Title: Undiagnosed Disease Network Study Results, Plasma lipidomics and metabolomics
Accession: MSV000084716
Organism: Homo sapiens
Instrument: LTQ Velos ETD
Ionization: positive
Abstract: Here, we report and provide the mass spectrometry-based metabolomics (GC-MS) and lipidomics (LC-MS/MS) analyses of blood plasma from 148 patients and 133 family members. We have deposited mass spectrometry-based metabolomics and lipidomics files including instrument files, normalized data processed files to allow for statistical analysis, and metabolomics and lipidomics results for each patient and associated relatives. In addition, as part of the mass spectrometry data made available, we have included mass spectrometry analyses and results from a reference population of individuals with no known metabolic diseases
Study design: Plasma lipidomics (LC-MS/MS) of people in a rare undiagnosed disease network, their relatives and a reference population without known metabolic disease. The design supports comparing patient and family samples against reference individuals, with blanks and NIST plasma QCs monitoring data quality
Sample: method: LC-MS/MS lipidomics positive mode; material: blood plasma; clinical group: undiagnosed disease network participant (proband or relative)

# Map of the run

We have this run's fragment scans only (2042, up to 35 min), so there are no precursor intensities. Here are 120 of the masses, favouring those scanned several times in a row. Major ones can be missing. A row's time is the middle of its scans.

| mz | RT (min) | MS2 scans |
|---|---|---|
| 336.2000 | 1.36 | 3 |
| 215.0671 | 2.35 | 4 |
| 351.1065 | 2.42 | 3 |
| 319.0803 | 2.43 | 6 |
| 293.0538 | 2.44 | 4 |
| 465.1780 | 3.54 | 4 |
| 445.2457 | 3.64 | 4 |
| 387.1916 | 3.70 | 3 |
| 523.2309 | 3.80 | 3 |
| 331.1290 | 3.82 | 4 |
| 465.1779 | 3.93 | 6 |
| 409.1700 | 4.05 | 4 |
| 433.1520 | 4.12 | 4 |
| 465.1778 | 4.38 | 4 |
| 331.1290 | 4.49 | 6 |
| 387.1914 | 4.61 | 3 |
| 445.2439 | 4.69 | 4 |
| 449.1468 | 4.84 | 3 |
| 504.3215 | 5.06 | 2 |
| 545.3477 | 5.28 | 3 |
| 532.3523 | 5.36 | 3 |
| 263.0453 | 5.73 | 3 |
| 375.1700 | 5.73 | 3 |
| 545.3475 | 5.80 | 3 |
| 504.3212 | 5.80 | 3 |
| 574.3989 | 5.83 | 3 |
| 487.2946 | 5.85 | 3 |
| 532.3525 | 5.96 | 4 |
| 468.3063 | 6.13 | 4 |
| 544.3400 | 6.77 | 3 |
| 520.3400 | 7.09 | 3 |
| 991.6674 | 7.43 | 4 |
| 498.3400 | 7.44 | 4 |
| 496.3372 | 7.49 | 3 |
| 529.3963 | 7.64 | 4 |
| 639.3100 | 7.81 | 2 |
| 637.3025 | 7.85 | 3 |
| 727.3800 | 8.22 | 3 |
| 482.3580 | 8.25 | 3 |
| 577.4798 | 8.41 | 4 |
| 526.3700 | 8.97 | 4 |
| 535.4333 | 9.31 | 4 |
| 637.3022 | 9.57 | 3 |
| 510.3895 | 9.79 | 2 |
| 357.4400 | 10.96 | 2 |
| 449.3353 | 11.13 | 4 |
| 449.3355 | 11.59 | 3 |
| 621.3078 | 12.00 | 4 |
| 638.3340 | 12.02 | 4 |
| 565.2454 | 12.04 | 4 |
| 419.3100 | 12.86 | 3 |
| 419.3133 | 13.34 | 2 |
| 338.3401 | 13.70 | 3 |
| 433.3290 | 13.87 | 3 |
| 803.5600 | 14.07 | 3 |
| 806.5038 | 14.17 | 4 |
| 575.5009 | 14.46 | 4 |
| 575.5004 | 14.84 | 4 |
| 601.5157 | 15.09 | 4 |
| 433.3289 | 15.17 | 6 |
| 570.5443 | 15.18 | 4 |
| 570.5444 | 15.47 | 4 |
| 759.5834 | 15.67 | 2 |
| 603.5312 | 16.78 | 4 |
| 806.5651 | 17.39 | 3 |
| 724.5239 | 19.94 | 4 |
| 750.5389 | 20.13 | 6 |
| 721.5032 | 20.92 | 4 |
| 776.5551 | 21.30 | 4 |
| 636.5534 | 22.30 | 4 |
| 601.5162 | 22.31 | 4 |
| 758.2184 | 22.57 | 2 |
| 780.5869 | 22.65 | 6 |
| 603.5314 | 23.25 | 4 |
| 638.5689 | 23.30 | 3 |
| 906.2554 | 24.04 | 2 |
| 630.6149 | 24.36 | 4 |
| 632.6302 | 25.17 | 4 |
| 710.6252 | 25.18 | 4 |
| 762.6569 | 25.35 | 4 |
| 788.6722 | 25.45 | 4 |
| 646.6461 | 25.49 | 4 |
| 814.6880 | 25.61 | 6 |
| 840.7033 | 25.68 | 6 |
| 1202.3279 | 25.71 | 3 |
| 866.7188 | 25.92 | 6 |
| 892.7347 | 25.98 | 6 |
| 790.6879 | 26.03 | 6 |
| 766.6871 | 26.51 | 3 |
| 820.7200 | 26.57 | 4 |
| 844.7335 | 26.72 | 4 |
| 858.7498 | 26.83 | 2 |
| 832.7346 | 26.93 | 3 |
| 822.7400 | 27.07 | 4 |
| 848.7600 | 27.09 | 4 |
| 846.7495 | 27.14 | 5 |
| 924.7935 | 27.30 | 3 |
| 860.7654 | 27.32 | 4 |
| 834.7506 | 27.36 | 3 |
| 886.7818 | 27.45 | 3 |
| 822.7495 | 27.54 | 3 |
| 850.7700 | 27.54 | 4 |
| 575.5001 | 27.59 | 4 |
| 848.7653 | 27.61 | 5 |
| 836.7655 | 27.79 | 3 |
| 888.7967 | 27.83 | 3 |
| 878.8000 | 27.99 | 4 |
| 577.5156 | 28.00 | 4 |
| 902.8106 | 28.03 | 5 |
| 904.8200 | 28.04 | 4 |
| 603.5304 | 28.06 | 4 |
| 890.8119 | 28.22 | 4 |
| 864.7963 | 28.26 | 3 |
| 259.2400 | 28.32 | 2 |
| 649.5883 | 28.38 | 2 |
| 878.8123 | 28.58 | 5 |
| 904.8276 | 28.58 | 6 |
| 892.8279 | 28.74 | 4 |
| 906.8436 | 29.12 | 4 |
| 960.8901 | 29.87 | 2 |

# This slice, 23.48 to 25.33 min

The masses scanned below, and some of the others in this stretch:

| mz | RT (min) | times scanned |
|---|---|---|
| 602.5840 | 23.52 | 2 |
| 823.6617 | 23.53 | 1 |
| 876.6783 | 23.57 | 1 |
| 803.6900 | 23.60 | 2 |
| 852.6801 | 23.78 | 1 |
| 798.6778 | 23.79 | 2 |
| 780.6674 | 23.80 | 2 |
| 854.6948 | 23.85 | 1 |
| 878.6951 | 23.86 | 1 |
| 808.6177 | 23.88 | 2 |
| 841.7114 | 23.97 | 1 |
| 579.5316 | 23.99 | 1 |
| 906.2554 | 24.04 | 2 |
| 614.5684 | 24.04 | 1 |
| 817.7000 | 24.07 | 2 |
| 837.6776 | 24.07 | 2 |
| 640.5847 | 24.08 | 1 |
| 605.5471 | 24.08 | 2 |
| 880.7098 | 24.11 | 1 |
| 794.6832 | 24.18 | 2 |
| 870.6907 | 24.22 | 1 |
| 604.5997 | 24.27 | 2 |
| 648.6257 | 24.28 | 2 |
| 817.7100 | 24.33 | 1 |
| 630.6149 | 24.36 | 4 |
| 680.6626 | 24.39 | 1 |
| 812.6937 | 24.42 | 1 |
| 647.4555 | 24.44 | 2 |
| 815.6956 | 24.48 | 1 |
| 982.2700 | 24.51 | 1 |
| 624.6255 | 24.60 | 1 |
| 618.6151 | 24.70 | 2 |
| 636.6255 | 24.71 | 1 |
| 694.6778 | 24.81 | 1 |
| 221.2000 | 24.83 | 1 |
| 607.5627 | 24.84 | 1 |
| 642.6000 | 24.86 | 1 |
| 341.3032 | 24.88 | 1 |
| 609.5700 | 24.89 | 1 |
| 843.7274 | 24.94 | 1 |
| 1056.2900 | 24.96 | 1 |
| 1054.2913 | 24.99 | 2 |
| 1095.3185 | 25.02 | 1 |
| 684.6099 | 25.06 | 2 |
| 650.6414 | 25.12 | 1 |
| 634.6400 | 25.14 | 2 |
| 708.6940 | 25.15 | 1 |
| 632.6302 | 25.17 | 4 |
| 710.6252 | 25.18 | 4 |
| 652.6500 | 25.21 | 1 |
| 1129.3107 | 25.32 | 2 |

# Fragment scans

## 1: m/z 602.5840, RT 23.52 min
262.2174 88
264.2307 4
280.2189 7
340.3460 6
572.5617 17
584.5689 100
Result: Composition C40H76NO2+; not identified further. A better scan would help confirm this.

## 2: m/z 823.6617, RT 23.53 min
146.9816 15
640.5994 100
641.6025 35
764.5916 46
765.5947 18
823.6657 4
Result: Ion C46H93N2NaO6P+, likely [M+Na]+ of C46H93N2O6P; structure open. Confidence 0.90. Likely class: Sphingolipids.
Fragment ions:
- 146.9816 = C2H5NaO4P+
- 764.5916 = C43H84NNaO6P+ (loss of C3H9N)
- 823.6657 = precursor

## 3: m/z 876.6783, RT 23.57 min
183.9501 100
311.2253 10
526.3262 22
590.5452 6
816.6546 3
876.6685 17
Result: Best ion formula, uncertain: C52H95NO7P+. A better scan would help confirm this. Much of the strong signal is not assigned to this ion.

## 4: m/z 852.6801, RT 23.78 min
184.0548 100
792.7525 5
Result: Best ion formula, uncertain: C50H95NO7P+. A better scan would help confirm this. Much of the strong signal is not assigned to this ion.

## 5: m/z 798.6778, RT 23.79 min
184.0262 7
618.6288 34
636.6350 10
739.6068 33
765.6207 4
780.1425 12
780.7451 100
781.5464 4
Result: Best ion formula, uncertain: C47H92NO8+. A better scan would help confirm this.

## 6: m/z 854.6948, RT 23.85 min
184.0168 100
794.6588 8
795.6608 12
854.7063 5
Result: Best ion formula, uncertain: C50H97NO7P+. A better scan would help confirm this.

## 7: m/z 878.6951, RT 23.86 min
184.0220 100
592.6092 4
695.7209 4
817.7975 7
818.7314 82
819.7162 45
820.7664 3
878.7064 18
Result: Best ion formula, uncertain: C52H97NO7P+. A better scan would help confirm this. Much of the strong signal is not assigned to this ion.

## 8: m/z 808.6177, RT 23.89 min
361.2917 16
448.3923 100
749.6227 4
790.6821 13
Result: Composition C47H87NO7P+; not identified further. A better scan would help confirm this.

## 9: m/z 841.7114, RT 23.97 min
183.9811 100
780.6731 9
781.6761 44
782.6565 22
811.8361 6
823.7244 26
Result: Best ion formula, uncertain: C49H98N2O6P+. A better scan would help confirm this.

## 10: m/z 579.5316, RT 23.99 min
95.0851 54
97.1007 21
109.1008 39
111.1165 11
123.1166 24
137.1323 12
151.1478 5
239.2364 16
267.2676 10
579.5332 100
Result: Best ion formula, uncertain: C37H71O4+.
Fragment ions:
- 95.0851 = C7H11+
- 97.1007 = C7H13+
- 109.1008 = C8H13+
- 111.1165 = C8H15+
- 123.1166 = C9H15+
- 137.1323 = C10H17+
- 151.1478 = C11H19+
- 239.2364 = C16H31O+
- 267.2676 = C18H35O+
- 579.5332 = precursor

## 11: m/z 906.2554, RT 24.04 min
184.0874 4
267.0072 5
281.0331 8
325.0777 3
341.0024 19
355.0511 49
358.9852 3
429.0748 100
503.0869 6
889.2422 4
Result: Likely siloxane background ion. A better scan would help confirm this. Confidence 0.93.

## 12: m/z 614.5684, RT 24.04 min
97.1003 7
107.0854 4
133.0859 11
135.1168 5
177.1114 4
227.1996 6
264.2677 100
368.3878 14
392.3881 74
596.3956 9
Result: Best ion formula, uncertain: C37H76NO5+. Confidence 0.57.
Fragment ions:
- 97.1003 = C7H13+
- 135.1168 = C10H15+
- 227.1996 = C14H27O2+
- 264.2677 = C18H34N+
- 368.3878 = C24H50NO+

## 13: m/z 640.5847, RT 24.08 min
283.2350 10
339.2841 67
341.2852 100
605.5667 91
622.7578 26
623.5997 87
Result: Best ion formula, uncertain: C39H78NO5+. Much of the strong signal is not assigned to this ion.

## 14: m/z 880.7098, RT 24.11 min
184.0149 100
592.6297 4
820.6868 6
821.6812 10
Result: Tentatively the lipid PC O-44:4 (C52H98NO7P, [M+H]+). Confidence 0.63.
Fragment ions:
- 184.0149 = C7H7NO3P+

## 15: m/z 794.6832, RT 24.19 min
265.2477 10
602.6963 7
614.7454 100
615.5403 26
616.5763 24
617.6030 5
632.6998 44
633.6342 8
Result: Composition C48H92NO7+; not identified further. A better scan would help confirm this. Much of the strong signal is not assigned to this ion.

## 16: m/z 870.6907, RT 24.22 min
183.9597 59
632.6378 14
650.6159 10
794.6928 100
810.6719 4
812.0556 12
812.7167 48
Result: Best ion formula, uncertain: C50H97NO8P+. A better scan would help confirm this.

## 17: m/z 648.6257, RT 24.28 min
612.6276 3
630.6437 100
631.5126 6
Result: Composition C42H82NO3+; not identified further. This ion alone may not settle the call. Much of the strong signal is not assigned to this ion.

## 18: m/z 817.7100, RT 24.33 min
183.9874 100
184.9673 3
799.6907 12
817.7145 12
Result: Best ion formula, uncertain: C47H98N2O6P+. A better scan would help confirm this.

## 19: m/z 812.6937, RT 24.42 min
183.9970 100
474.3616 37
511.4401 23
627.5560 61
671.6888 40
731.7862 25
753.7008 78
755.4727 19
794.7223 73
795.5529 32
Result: Composition C48H94NO8+; not identified further. A better scan would help confirm this.

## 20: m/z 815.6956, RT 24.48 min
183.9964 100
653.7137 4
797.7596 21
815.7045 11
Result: Best ion formula, uncertain: C47H96N2O6P+.

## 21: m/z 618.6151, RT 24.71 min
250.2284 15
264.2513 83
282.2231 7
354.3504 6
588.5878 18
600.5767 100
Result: Composition C41H80NO2+; not identified further. A better scan would help confirm this. Much of the strong signal is not assigned to this ion.

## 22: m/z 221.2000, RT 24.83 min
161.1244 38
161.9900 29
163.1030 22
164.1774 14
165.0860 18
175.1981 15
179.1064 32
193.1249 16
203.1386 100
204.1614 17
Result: Best ion formula, uncertain: C14H25N2+. A better scan would help confirm this. Much of the strong signal is not assigned to this ion.

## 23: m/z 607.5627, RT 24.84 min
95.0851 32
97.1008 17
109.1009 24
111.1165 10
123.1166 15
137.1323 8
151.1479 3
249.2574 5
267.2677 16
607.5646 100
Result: Composition C39H75O4+; not identified further. Confidence 1.00. Likely class: Glycerolipids.
Fragment ions:
- 95.0851 = C7H11+
- 97.1008 = C7H13+
- 109.1009 = C8H13+
- 111.1165 = C8H15+
- 123.1166 = C9H15+
- 137.1323 = C10H17+
- 151.1479 = C11H19+
- 249.2574 = C18H33+
- 267.2677 = C18H35O+
- 607.5646 = precursor

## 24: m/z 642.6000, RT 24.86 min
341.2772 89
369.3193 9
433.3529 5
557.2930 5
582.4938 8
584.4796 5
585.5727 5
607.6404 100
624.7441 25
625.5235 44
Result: Best ion formula, uncertain: C39H80NO5+. A better scan would help confirm this. Much of the strong signal is not assigned to this ion.

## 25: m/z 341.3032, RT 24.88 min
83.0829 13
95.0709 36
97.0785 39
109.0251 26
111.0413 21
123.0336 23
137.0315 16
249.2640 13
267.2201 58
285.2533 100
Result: Best ion formula, uncertain: C21H41O3+. A better scan would help confirm this. Much of the strong signal is not assigned to this ion.

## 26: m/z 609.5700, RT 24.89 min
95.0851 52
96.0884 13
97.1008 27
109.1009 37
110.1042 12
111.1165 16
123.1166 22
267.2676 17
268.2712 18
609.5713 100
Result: Best ion formula, uncertain: C39H75O4+.

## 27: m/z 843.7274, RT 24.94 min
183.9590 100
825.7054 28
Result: Best ion formula, uncertain: C49H100N2O6P+. A better scan would help confirm this. Much of the strong signal is not assigned to this ion.

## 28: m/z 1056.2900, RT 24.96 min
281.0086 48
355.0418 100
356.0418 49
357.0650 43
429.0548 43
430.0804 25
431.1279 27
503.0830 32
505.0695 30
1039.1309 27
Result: Likely siloxane background ion. A better scan would help confirm this. Confidence 0.93.

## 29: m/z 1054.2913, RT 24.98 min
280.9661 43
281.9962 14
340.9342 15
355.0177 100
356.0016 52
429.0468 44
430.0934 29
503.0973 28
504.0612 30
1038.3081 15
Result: Likely siloxane background ion. A better scan would help confirm this. Confidence 0.93.

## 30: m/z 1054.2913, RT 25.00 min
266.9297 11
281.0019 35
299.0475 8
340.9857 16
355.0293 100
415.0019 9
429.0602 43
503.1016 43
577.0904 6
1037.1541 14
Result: Likely siloxane background ion. A better scan would help confirm this. Confidence 0.93.

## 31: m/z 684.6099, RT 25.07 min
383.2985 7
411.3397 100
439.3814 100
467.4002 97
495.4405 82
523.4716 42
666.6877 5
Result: Best ion formula, uncertain: C41H82NO6+. A better scan would help confirm this.

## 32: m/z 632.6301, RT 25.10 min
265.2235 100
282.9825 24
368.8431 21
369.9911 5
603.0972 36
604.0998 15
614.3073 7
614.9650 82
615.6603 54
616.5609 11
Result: Composition C42H82NO2+; not identified further. A better scan would help confirm this. Much of the strong signal is not assigned to this ion.

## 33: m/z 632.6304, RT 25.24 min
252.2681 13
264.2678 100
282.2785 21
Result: The fragments point to ceramide: Cer 18:1;O2/24:0, C42H83NO3, [M+H-H2O]+.
Fragment ions:
- 252.2681 = C17H34N+
- 264.2678 = C18H34N+
- 282.2785 = C18H36NO+

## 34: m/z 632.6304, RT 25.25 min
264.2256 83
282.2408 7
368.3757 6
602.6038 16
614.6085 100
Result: Composition C42H82NO2+; not identified further. A better scan would help confirm this. Much of the strong signal is not assigned to this ion.

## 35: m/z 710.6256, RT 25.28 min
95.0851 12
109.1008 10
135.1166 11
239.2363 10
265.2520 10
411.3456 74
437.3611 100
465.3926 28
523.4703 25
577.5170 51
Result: Lipid: TG 40:1 (C43H80O6, [M+NH4]+).
Fragment ions:
- 95.0851 = C7H11+
- 109.1008 = C8H13+
- 135.1166 = C10H15+
- 239.2363 = C16H31O+
- 265.2520 = C18H33O+
- 411.3456 = C25H47O4+
- 437.3611 = C27H49O4+
- 465.3926 = C29H53O4+
- 523.4703 = C33H63O4+ (loss of C10H21NO2)
- 577.5170 = C37H69O4+ (loss of C6H15NO2)

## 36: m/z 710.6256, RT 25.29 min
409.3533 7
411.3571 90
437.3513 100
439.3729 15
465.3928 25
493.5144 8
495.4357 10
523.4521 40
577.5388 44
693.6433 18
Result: Best ion formula, uncertain: C43H84NO6+.

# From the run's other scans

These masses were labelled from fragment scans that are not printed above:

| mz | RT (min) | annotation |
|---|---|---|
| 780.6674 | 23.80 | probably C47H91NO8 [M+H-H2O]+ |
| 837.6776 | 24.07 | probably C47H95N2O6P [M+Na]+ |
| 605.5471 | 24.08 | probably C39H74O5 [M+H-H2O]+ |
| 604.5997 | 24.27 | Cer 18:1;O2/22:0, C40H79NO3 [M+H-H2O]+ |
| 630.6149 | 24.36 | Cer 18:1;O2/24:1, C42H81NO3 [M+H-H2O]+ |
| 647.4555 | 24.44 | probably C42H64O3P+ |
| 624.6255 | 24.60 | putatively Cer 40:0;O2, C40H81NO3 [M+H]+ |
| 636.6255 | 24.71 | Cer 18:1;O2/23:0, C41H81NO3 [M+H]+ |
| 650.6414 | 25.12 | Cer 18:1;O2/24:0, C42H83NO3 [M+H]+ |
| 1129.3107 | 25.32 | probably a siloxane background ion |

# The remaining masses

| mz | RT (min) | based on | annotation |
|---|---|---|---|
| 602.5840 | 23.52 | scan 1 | probably C40H76NO2+ |
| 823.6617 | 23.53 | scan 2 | probably C46H93N2O6P [M+Na]+ |
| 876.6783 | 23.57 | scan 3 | tentatively C52H95NO7P+ (the spectrum may be mixed) |
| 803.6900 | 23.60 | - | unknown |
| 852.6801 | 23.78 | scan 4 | tentatively C50H95NO7P+ (the spectrum may be mixed) |
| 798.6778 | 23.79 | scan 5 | tentatively C47H92NO8+ |
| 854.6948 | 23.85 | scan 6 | tentatively C50H97NO7P+ |
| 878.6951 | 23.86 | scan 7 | tentatively C52H97NO7P+ (the spectrum may be mixed) |
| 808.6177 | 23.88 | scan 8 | probably C47H87NO7P+ |
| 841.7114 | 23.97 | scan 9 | tentatively C49H98N2O6P+ |
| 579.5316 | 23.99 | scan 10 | tentatively C37H71O4+ |
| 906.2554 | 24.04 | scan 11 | probably a siloxane background ion |
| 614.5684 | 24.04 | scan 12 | tentatively C37H76NO5+ |
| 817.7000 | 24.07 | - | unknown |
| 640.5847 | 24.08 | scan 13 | tentatively C39H78NO5+ (the spectrum may be mixed) |
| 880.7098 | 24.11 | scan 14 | tentatively PC O-44:4, C52H98NO7P [M+H]+ |
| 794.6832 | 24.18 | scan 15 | probably C48H92NO7+ (the spectrum may be mixed) |
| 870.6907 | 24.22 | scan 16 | tentatively C50H97NO8P+ |
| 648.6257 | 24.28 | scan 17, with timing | probably [M+H]+ of the molecule that gives 630.6149 (Cer 18:1;O2/24:1) |
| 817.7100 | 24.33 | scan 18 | tentatively C47H98N2O6P+ |
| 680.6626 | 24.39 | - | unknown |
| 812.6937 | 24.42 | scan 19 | probably C48H94NO8+ |
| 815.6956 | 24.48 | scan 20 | tentatively C47H96N2O6P+ |
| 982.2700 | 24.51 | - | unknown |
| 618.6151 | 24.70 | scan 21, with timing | probably [M+H-H2O]+ of the molecule that gives 636.6255 (Cer 18:1;O2/23:0) |
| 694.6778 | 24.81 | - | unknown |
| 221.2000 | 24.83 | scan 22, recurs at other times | tentatively C14H25N2+ (the spectrum may be mixed) (perhaps background, or a peak's tail) |
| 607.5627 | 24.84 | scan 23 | C39H75O4+ |
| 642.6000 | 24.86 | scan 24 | tentatively C39H80NO5+ (the spectrum may be mixed) |
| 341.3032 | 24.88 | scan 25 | tentatively C21H41O3+ (the spectrum may be mixed) |
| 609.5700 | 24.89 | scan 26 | perhaps an isotope peak of C39H75O4+ |
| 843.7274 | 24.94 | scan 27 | tentatively C49H100N2O6P+ (the spectrum may be mixed) |
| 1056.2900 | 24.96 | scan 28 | probably a siloxane background ion |
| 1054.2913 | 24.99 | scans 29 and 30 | probably a siloxane background ion |
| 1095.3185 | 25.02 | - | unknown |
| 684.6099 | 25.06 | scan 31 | tentatively C41H82NO6+ |
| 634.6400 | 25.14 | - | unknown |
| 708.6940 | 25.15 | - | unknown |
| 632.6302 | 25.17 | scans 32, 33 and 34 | Cer 18:1;O2/24:0, C42H83NO3 [M+H-H2O]+ |
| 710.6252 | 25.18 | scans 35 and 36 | TG 40:1, C43H80O6 [M+NH4]+ |
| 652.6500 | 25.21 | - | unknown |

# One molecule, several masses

- At 24.36 min, 2 masses probably come from one molecule, Cer 18:1;O2/24:1 (C42H81NO3): 630.6149 [M+H-H2O]+ and 648.6257 [M+H]+.
- At 24.71 min, 2 masses probably come from one molecule, Cer 18:1;O2/23:0 (C41H81NO3): 636.6255 [M+H]+ and 618.6151 [M+H-H2O]+.